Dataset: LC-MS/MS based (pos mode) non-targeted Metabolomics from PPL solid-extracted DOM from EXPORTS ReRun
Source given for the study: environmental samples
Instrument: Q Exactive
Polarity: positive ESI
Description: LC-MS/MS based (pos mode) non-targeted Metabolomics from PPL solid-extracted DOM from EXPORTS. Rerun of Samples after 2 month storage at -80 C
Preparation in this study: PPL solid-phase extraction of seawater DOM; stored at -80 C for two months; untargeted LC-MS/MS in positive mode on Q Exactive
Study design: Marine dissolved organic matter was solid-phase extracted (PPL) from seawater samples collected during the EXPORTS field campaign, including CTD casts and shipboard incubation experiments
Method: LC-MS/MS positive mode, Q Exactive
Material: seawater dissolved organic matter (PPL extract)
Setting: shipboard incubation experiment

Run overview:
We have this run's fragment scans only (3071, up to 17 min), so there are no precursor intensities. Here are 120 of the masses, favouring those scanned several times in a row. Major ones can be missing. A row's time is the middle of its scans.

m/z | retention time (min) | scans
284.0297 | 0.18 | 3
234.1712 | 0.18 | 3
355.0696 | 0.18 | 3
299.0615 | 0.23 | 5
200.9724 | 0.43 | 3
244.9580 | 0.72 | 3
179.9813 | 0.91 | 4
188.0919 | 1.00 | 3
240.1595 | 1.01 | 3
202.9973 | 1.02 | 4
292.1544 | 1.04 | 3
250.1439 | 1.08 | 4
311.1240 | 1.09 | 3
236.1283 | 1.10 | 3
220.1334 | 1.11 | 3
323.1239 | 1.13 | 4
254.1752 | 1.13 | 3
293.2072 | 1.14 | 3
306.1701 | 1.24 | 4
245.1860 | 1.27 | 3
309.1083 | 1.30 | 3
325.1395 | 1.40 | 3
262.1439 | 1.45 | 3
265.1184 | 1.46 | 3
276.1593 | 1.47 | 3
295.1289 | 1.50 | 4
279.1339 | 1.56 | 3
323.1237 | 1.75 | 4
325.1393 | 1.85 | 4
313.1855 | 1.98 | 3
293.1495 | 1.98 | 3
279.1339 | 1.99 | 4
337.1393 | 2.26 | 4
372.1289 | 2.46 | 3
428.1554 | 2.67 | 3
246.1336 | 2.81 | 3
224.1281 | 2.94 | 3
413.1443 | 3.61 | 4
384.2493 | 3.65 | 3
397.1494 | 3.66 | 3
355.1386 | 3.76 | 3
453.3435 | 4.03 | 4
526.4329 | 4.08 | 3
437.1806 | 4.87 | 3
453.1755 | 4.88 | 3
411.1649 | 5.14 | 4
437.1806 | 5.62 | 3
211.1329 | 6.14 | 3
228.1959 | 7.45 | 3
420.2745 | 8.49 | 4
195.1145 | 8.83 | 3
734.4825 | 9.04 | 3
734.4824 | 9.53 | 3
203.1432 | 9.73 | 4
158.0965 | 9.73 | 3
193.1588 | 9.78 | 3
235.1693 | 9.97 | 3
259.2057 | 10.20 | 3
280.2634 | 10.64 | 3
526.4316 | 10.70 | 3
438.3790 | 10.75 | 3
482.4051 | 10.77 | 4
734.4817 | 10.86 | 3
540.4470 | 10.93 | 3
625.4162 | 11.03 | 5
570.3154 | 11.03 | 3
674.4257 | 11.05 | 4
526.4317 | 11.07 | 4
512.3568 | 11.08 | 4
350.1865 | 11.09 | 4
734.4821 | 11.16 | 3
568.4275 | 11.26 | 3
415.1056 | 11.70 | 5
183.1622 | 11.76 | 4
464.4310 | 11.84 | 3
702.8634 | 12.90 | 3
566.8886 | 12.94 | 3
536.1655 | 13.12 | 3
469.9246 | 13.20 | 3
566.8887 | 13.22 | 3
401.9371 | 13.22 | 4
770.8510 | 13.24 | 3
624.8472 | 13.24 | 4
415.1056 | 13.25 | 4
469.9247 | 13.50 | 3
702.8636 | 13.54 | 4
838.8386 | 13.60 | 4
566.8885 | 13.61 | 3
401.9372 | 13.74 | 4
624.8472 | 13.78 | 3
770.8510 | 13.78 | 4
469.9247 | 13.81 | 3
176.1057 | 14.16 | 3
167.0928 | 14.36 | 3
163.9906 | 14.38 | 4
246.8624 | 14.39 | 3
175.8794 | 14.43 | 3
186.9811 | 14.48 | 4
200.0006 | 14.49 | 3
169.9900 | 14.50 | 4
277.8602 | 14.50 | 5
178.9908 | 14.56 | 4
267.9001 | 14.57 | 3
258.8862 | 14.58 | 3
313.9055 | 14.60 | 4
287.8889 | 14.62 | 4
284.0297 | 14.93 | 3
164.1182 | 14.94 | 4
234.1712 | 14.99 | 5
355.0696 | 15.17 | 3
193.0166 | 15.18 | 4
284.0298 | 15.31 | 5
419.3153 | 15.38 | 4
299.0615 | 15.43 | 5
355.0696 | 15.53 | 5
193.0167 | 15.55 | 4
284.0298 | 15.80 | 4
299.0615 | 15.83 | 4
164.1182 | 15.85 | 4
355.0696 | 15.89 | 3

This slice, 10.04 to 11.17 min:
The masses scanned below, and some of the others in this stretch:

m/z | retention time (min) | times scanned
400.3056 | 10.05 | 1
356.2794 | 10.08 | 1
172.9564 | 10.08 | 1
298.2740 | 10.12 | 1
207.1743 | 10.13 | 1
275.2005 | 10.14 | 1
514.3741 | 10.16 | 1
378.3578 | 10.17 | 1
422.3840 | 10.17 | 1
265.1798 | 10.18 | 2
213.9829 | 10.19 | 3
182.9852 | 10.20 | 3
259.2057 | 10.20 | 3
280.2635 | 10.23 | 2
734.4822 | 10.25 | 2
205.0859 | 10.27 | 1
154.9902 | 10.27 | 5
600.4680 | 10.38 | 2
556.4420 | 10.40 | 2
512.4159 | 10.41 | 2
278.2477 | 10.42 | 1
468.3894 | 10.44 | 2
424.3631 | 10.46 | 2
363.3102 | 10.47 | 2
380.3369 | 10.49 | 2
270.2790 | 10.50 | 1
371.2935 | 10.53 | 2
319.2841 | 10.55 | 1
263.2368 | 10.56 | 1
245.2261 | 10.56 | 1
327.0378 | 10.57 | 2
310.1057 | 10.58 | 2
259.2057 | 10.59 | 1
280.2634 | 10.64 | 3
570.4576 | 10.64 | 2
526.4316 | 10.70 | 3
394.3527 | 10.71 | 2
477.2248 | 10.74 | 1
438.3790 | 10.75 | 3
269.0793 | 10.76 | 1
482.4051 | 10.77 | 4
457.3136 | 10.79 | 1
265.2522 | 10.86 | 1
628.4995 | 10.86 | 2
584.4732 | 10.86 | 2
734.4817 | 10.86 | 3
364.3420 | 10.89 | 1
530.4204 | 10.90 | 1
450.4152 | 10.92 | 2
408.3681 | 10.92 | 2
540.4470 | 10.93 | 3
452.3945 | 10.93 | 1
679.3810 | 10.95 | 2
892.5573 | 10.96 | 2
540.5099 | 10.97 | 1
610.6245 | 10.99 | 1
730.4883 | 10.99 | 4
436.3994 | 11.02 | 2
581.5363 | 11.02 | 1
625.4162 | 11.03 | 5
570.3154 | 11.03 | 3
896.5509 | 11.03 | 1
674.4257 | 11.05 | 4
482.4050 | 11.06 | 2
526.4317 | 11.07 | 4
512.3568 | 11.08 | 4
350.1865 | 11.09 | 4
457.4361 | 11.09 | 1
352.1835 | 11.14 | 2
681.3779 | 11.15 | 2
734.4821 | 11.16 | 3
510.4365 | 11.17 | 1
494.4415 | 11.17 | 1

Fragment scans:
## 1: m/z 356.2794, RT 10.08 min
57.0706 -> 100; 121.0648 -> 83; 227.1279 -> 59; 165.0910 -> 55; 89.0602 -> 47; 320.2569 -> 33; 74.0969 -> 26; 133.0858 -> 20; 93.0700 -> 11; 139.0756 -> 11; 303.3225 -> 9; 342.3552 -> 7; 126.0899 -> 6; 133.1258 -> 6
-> Ion formula C20H38NO4+; adduct and structure open. Estimated probability 1.00. Likely class: Benzene and substituted derivatives.
Peaks:
- 57.0706 C4H9+
- 93.0700 C7H9+
- 121.0648 C8H9O+
- 139.0756 C8H11O2+
- 165.0910 C10H13O2+
- 227.1279 C12H19O4+

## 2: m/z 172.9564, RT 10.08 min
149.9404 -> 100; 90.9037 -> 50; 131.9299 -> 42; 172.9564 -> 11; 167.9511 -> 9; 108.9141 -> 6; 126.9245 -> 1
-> Reads as inorganic or metal-containing ion. Estimated probability 0.80.

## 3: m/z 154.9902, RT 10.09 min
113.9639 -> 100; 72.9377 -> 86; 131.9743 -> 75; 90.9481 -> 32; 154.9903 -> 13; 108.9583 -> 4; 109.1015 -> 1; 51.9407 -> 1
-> Reads as inorganic or metal-containing ion. Estimated probability 0.80.

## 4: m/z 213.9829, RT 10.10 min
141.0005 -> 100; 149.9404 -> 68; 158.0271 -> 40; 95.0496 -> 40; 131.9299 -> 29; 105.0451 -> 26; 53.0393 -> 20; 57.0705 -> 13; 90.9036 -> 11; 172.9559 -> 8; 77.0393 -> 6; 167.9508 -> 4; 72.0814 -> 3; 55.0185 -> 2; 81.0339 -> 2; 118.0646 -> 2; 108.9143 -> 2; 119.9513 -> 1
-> Reads as inorganic or metal-containing ion. A better scan would help confirm this. Estimated probability 0.78.

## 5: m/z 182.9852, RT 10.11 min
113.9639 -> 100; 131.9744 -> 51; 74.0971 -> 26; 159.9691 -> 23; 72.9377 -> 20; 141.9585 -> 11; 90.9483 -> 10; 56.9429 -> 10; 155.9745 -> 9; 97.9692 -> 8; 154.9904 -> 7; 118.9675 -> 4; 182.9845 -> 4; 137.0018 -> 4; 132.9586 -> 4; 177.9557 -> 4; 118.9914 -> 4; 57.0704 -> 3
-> Reads as inorganic or metal-containing ion. Estimated probability 0.80.

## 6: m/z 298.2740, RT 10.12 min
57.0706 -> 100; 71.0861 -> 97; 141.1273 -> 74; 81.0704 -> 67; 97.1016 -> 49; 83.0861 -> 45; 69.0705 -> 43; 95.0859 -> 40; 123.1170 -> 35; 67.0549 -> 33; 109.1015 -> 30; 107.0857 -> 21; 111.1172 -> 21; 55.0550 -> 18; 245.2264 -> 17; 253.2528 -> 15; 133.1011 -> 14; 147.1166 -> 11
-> Ion formula C18H36NO2+; adduct and structure open. Estimated probability 1.00. Likely class: Fatty Acyls.
Peaks:
- 55.0550 C4H7+
- 57.0706 C4H9+
- 67.0549 C5H7+
- 69.0705 C5H9+
- 71.0861 C5H11+
- 81.0704 C6H9+
- 83.0861 C6H11+
- 95.0859 C7H11+
- 97.1016 C7H13+
- 107.0857 C8H11+
- 109.1015 C8H13+
- 111.1172 C8H15+
- 123.1170 C9H15+
- 133.1011 C10H13+
- 141.1273 C9H17O+
- 147.1166 C11H15+
- 245.2264 C18H29+
- 253.2528 C17H33O+

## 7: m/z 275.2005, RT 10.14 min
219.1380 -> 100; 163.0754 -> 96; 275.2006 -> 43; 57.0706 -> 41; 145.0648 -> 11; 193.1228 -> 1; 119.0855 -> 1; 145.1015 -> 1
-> Likely formula C18H26O2 ([M+H]+, ion C18H27O2+). Estimated probability 0.92. Likely class: Benzene and substituted derivatives.
Possible structures for C18H26O2 [M+H]+ (probability):
- 4-(3,5-ditert-butyl-4-hydroxyphenyl)but-3-en-2-one, CC(=O)C=Cc1cc(C(C)(C)C)c(O)c(C(C)(C)C)c1: 20%
- 3-(3,5-ditert-butyl-4-hydroxyphenyl)-2-methylprop-2-enal, CC(C=O)=Cc1cc(C(C)(C)C)c(O)c(C(C)(C)C)c1: 15%
- something else: 65%
Peaks:
- 57.0706 C4H9+
- 145.0648 C10H9O+
- 163.0754 C10H11O2+
- 219.1380 C14H19O2+
- 275.2006 C18H27O2+ precursor

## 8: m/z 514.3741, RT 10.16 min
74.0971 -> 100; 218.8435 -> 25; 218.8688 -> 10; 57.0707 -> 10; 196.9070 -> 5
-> Ion formula probably C28H52NO7+. This ion alone may not settle the call. Estimated probability 0.55.
Peaks:
- 57.0707 C4H9+
- 74.0971 C4H12N+

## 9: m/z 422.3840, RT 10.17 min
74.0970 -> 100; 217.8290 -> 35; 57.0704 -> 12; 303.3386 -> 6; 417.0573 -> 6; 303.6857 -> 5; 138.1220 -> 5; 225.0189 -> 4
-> Low-mass fragments fit 74.0970 C4H12N+, 57.0704 C4H9+.

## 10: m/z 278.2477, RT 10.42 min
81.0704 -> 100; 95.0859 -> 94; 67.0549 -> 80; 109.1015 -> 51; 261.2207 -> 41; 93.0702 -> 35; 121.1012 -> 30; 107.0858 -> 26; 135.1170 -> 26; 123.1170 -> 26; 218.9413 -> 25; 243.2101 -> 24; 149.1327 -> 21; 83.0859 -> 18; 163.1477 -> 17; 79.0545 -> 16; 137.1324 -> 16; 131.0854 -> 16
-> Ion formula C18H32NO+; adduct and structure open. Estimated probability 0.98. Likely class: Fatty Acyls.
Peaks:
- 67.0549 C5H7+
- 79.0545 C6H7+
- 81.0704 C6H9+
- 83.0859 C6H11+
- 93.0702 C7H9+
- 95.0859 C7H11+
- 107.0858 C8H11+
- 109.1015 C8H13+
- 121.1012 C9H13+
- 123.1170 C9H15+
- 131.0854 C10H11+
- 135.1170 C10H15+
- 137.1324 C10H17+
- 149.1327 C11H17+
- 163.1477 C12H19+

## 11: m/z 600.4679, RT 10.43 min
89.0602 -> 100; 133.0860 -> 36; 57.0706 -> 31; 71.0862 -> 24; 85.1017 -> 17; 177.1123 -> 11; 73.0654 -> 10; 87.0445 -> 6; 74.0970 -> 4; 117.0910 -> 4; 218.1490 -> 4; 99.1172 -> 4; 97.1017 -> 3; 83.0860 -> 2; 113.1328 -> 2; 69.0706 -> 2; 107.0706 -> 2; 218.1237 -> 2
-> Level 2: Polidocanol | C30H62O10 | [M+NH4]+ | CCCCCCCCCCCCOCCOCCOCCOCCOCCOCCOCCOCCOCCO The spectrum does not place double bonds or branches.
Peaks:
- 57.0706 C4H9+
- 69.0706 C5H9+
- 71.0862 C5H11+
- 73.0654 C4H9O+
- 83.0860 C6H11+
- 85.1017 C6H13+
- 87.0445 C4H7O2+
- 89.0602 C4H9O2+
- 97.1017 C7H13+
- 99.1172 C7H15+
- 107.0706 C4H11O3+
- 113.1328 C8H17+
- 117.0910 C6H13O2+
- 133.0860 C6H13O3+
- 177.1123 C8H17O4+

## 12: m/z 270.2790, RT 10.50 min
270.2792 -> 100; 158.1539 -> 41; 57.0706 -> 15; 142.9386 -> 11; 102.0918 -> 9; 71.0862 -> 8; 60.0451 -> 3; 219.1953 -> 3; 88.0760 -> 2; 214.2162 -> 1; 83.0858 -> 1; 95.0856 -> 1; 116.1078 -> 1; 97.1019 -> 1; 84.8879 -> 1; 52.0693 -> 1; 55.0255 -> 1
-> Likely formula C17H35NO ([M+H]+, ion C17H36NO+). Estimated probability 0.97.
Possible structures for C17H35NO [M+H]+ (probability):
- N-(2-ethylhexyl)-3,5,5-trimethylhexanamide, CCCCC(CC)CNC(=O)CC(C)CC(C)(C)C: 14%
- CCCCCCCCNC(=O)CC(C)CC(C)(C)C (in silico): 3%
- something else: 83%
Peaks:
- 57.0706 C4H9+
- 60.0451 C2H6NO+
- 71.0862 C5H11+
- 88.0760 C4H10NO+
- 102.0918 C5H12NO+
- 158.1539 C9H20NO+
- 270.2792 C17H36NO+ precursor

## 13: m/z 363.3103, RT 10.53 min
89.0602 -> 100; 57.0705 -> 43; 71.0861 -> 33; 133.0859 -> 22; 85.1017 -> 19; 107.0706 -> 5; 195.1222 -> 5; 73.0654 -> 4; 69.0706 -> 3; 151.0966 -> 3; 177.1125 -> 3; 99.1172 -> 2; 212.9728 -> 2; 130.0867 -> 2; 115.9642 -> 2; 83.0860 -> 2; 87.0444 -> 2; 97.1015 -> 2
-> C20H42O5, seen as [M+H]+. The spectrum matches 3,6,9,12-Tetraoxatetracosan-1-ol, CCCCCCCCCCCCOCCOCCOCCOCCO (MSI level 2). The spectrum does not place double bonds or branches.
Peaks:
- 57.0705 C4H9+
- 69.0706 C5H9+
- 71.0861 C5H11+
- 73.0654 C4H9O+
- 83.0860 C6H11+
- 85.1017 C6H13+
- 87.0444 C4H7O2+
- 97.1015 C7H13+
- 99.1172 C7H15+
- 107.0706 C4H11O3+
- 151.0966 C6H15O4+

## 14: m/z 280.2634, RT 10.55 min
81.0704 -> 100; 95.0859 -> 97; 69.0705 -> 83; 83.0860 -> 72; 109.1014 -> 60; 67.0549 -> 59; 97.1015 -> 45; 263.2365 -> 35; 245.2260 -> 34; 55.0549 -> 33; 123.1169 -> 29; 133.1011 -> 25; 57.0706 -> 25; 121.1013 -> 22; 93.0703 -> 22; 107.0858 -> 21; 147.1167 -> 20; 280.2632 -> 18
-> A weak lead: FA 18:2 amide, C18H33NO, [M+H]+. Estimated probability 0.66.
Peaks:
- 55.0549 C4H7+
- 57.0706 C4H9+
- 67.0549 C5H7+
- 69.0705 C5H9+
- 81.0704 C6H9+
- 83.0860 C6H11+
- 93.0703 C7H9+
- 95.0859 C7H11+
- 97.1015 C7H13+
- 107.0858 C8H11+
- 109.1014 C8H13+
- 121.1013 C9H13+
- 123.1169 C9H15+
- 133.1011 C10H13+
- 147.1167 C11H15+
- 280.2632 C18H34NO+ precursor

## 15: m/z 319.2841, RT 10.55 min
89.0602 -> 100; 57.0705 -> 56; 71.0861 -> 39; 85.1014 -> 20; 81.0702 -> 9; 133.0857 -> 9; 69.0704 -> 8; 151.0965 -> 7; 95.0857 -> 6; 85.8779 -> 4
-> Putatively Triethylene Glycol Monododecyl Ether (C18H38O4, [M+H]+): CCCCCCCCCCCCOCCOCCOCCO Chain isomers are possible.
Peaks:
- 57.0705 C4H9+
- 69.0704 C5H9+
- 71.0861 C5H11+
- 85.1014 C6H13+
- 151.0965 C6H15O4+

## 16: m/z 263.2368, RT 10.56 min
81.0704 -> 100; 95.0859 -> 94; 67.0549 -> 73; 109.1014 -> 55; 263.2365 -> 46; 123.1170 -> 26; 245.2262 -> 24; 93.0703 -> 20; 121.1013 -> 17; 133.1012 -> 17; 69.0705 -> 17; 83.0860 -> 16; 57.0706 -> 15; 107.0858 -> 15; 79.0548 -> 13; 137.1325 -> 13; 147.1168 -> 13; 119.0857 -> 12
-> Appears at about the same time as scan 14, and the two masses fit one molecule, C18H33NO, as [M+H]+ there and [M+H-NH3]+ here. So this ion is probably C18H31O+.
Peaks:
- 57.0706 C4H9+
- 67.0549 C5H7+
- 69.0705 C5H9+
- 79.0548 C6H7+
- 81.0704 C6H9+
- 83.0860 C6H11+
- 93.0703 C7H9+
- 95.0859 C7H11+
- 107.0858 C8H11+
- 109.1014 C8H13+
- 119.0857 C9H11+
- 121.1013 C9H13+
- 123.1170 C9H15+
- 133.1012 C10H13+
- 137.1325 C10H17+
- 147.1168 C11H15+
- 245.2262 C18H29+
- 263.2365 C18H31O+ precursor

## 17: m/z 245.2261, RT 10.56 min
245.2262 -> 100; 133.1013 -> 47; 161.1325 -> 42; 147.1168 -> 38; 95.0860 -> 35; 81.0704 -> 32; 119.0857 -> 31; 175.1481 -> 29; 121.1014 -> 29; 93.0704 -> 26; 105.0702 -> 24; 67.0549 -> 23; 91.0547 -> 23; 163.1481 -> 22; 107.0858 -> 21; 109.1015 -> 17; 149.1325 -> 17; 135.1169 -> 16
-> Ion formula C18H29+; adduct and structure open. Estimated probability 1.00.
Peaks:
- 67.0549 C5H7+
- 81.0704 C6H9+
- 91.0547 C7H7+
- 93.0704 C7H9+
- 95.0860 C7H11+
- 105.0702 C8H9+
- 107.0858 C8H11+
- 109.1015 C8H13+
- 119.0857 C9H11+
- 121.1014 C9H13+
- 133.1013 C10H13+
- 135.1169 C10H15+
- 147.1168 C11H15+
- 149.1325 C11H17+
- 161.1325 C12H17+
- 163.1481 C12H19+
- 175.1481 C13H19+
- 245.2262 C18H29+ precursor

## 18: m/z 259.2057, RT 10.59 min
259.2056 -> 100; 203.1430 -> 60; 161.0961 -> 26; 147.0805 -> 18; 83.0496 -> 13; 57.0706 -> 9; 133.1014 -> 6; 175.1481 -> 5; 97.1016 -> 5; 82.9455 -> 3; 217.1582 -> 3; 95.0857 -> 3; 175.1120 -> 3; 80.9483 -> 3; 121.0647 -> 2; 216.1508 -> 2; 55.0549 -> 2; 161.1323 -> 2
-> Ion formula C18H27O+; adduct and structure open. Estimated probability 0.99.
Peaks:
- 57.0706 C4H9+
- 83.0496 C5H7O+
- 95.0857 C7H11+
- 97.1016 C7H13+
- 121.0647 C8H9O+
- 133.1014 C10H13+
- 147.0805 C10H11O+
- 161.0961 C11H13O+
- 175.1120 C12H15O+
- 175.1481 C13H19+
- 203.1430 C14H19O+
- 259.2056 C18H27O+ precursor

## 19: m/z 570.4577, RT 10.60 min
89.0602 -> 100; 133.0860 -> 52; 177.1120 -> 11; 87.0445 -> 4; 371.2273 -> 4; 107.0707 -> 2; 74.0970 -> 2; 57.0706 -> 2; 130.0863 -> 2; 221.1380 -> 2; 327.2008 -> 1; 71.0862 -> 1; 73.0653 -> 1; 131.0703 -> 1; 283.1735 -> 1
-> Likely formula C29H60O9 ([M+NH4]+, ion C29H64NO9+). Estimated probability 0.96. Likely class: Organooxygen compounds.
Possible structures for C29H60O9 [M+NH4]+ (probability):
- CCCCCCCCCCCC(C)OCCOCCOCCOCCOCCOCCOCCOCCO: 26%
- CCCCCCCCCCCCCOCCOCCOCCOCCOCCOCCOCCOCCO: 14%
- CCCCCCCCCCC(CC)OCCOCCOCCOCCOCCOCCOCCOCCO (in silico): 4%
- CCCCCCC(CCCCCC)OCCOCCOCCOCCOCCOCCOCCOCCO (in silico): 3%
- something else: 53%
Peaks:
- 89.0602 C4H9O2+
- 133.0860 C6H13O3+
- 177.1120 C8H17O4+

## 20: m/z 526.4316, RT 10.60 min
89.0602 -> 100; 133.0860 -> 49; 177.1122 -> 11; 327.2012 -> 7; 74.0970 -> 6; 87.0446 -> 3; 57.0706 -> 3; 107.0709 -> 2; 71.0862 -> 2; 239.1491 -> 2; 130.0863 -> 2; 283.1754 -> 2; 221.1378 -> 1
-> Likely formula C27H56O8 ([M+NH4]+, ion C27H60NO8+). Estimated probability 0.98. Likely class: Organooxygen compounds.
Possible structures for C27H56O8 [M+NH4]+ (probability):
- CCCCCCCCCCCCCOCCOCCOCCOCCOCCOCCOCCO: 19%
- CCCCCCCCCCCC(C)OCCOCCOCCOCCOCCOCCOCCO (in silico): 10%
- something else: 71%
Peaks:
- 327.2012 C14H31O8+

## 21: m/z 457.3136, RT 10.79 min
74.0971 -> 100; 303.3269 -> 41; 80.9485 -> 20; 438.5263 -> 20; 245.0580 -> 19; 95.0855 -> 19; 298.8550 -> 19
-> Low-mass fragments fit 95.0855 C7H11+, 74.0971 C4H12N+.

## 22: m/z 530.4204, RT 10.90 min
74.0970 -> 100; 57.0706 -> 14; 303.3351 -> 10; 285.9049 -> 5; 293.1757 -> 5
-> Ion formula probably C33H56NO4+. Estimated probability 0.83.
Peaks:
- 57.0706 C4H9+
- 74.0970 C4H12N+
- 293.1757 C17H25O4+

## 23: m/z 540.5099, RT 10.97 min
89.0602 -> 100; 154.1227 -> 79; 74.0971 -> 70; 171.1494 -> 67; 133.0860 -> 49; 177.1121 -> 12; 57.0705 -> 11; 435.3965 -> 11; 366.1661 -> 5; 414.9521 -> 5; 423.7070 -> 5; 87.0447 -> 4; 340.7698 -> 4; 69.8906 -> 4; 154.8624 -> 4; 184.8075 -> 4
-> Low-mass fragments fit 171.1494 C9H19N2O+, 154.1227 C9H16NO+, 133.0860 C6H13O3+, 89.0602 C4H9O2+, 74.0971 C4H12N+.

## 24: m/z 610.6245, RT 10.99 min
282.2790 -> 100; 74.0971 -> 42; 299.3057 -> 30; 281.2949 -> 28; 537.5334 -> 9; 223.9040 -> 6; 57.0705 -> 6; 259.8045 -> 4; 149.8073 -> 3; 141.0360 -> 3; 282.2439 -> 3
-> Candidate ion formulas, none certain: C38H80N3O2+ 0.74. If right, neutral C38H79N3O2, [M+H]+. If C38H80N3O2+: peaks explained: 299.3057 C18H39N2O+, 282.2790 C18H36NO+, 281.2949 C18H37N2+, 74.0971 C4H12N+, 57.0705 C4H9+.

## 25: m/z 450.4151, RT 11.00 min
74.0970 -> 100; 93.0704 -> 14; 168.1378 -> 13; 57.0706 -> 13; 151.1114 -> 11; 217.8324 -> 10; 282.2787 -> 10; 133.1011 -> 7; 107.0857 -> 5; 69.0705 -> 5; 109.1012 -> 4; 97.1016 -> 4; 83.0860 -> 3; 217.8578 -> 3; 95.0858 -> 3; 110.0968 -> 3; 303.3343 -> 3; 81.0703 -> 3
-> Low-mass fragments fit 133.1011 C10H13+, 93.0704 C7H9+, 74.0970 C4H12N+.

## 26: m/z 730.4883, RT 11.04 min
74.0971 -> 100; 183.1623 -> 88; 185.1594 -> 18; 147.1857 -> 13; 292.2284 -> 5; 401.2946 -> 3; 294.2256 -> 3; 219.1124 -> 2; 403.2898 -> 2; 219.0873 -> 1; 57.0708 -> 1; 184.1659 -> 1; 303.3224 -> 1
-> Candidate ion formulas, none certain: C42H68NO9+ 0.50. If right, neutral C42H67NO9, [M+H]+. If C42H68NO9+: fragment formulas: 292.2284 C18H30NO2+, 74.0971 C4H12N+.

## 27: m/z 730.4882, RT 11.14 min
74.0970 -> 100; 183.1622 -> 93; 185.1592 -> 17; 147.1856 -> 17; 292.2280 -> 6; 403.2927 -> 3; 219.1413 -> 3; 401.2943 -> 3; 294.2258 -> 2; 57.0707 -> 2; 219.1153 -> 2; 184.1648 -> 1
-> Candidate ion formulas, none certain: C42H68NO9+ 0.45. Low-mass fragments fit 74.0970 C4H12N+.

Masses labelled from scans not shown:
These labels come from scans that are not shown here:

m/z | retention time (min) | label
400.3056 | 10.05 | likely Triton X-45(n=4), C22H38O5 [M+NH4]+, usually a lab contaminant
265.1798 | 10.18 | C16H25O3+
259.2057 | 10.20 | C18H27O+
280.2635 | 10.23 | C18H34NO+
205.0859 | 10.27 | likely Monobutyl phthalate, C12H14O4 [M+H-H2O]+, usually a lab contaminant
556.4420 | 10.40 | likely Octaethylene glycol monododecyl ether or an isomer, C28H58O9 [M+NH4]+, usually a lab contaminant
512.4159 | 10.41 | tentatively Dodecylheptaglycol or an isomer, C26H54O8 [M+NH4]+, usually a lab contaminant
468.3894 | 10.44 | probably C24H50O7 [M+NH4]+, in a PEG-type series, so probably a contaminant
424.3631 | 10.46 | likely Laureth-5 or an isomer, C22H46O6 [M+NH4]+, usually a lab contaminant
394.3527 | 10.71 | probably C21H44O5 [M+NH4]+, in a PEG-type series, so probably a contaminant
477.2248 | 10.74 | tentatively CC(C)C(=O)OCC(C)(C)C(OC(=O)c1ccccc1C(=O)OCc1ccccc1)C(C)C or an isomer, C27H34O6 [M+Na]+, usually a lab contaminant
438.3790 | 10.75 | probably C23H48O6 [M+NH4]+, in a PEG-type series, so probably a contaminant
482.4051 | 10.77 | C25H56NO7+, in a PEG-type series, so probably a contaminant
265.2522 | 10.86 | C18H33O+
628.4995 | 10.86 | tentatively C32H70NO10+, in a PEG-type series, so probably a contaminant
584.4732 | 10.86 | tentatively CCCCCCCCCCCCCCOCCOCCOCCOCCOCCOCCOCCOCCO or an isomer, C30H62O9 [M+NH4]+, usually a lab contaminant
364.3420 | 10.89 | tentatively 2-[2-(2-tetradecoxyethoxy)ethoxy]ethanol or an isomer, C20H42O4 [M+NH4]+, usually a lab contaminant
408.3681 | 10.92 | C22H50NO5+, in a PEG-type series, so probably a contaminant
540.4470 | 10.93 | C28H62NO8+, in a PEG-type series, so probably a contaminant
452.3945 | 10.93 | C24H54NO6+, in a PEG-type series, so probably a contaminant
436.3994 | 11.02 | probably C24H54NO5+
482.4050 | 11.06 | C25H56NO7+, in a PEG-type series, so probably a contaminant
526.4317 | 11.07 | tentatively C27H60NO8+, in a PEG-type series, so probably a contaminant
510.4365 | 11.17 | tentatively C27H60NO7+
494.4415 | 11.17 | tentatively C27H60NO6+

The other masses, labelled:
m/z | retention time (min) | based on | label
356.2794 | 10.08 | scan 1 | C20H38NO4+, in a PEG-type series, so probably a contaminant
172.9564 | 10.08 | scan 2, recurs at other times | probably an inorganic or metal-containing ion (perhaps background, or a peak's tail)
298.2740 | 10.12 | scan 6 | C18H36NO2+
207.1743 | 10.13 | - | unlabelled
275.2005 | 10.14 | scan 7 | probably C18H26O2 [M+H]+
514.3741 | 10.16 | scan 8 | tentatively C28H52NO7+
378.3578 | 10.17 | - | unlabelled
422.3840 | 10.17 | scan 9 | unlabelled
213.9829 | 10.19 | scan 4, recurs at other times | probably an inorganic or metal-containing ion (perhaps background, or a peak's tail)
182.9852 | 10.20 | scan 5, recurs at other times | probably an inorganic or metal-containing ion (perhaps background, or a peak's tail)
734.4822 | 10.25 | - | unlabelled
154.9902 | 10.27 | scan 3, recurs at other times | probably an inorganic or metal-containing ion (perhaps background, or a peak's tail)
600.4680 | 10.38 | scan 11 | putatively Polidocanol or an isomer, C30H62O10 [M+NH4]+, usually a lab contaminant
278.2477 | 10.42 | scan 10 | C18H32NO+
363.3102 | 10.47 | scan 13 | putatively 3,6,9,12-Tetraoxatetracosan-1-ol or an isomer, C20H42O5 [M+H]+, usually a lab contaminant
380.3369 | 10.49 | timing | probably [M+NH4]+ of the molecule that gives 363.3102 (putatively 3,6,9,12-Tetraoxatetracosan-1-ol or an isomer), usually a lab contaminant
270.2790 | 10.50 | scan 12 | probably C17H35NO [M+H]+
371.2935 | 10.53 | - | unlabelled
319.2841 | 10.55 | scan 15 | putatively Triethylene Glycol Monododecyl Ether or an isomer, C18H38O4 [M+H]+, usually a lab contaminant
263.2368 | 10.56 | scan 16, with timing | probably [M+H-NH3]+ of the molecule that gives 280.2634 (tentatively FA 18:2 amide)
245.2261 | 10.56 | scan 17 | C18H29+
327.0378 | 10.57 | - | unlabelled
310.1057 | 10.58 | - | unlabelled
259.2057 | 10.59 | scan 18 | C18H27O+
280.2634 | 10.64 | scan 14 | tentatively FA 18:2 amide, C18H33NO [M+H]+
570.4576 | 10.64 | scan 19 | probably C29H60O9 [M+NH4]+, in a PEG-type series, so probably a contaminant
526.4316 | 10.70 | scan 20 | probably C27H56O8 [M+NH4]+, in a PEG-type series, so probably a contaminant
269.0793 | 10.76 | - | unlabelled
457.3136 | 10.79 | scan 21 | unlabelled
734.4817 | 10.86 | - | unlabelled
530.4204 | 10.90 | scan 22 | tentatively C33H56NO4+
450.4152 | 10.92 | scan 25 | unlabelled
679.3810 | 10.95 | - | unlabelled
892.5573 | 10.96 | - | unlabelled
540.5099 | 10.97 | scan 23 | unlabelled
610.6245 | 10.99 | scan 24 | unlabelled
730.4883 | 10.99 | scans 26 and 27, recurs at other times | unlabelled (perhaps background, or a peak's tail)
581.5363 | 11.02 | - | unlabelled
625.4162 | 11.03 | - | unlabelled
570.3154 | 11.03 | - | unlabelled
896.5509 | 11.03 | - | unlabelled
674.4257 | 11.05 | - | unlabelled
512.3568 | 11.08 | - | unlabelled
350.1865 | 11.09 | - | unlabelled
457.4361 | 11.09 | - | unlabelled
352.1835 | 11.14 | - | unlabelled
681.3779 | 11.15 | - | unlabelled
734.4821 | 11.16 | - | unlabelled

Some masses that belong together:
- At 10.47 min, 2 masses probably come from one molecule, putatively 3,6,9,12-Tetraoxatetracosan-1-ol or an isomer (C20H42O5), usually a lab contaminant: 363.3102 [M+H]+ and 380.3369 [M+NH4]+.
- At 10.64 min, 2 masses probably come from one molecule, tentatively FA 18:2 amide (C18H33NO): 280.2634 [M+H]+ and 263.2368 [M+H-NH3]+.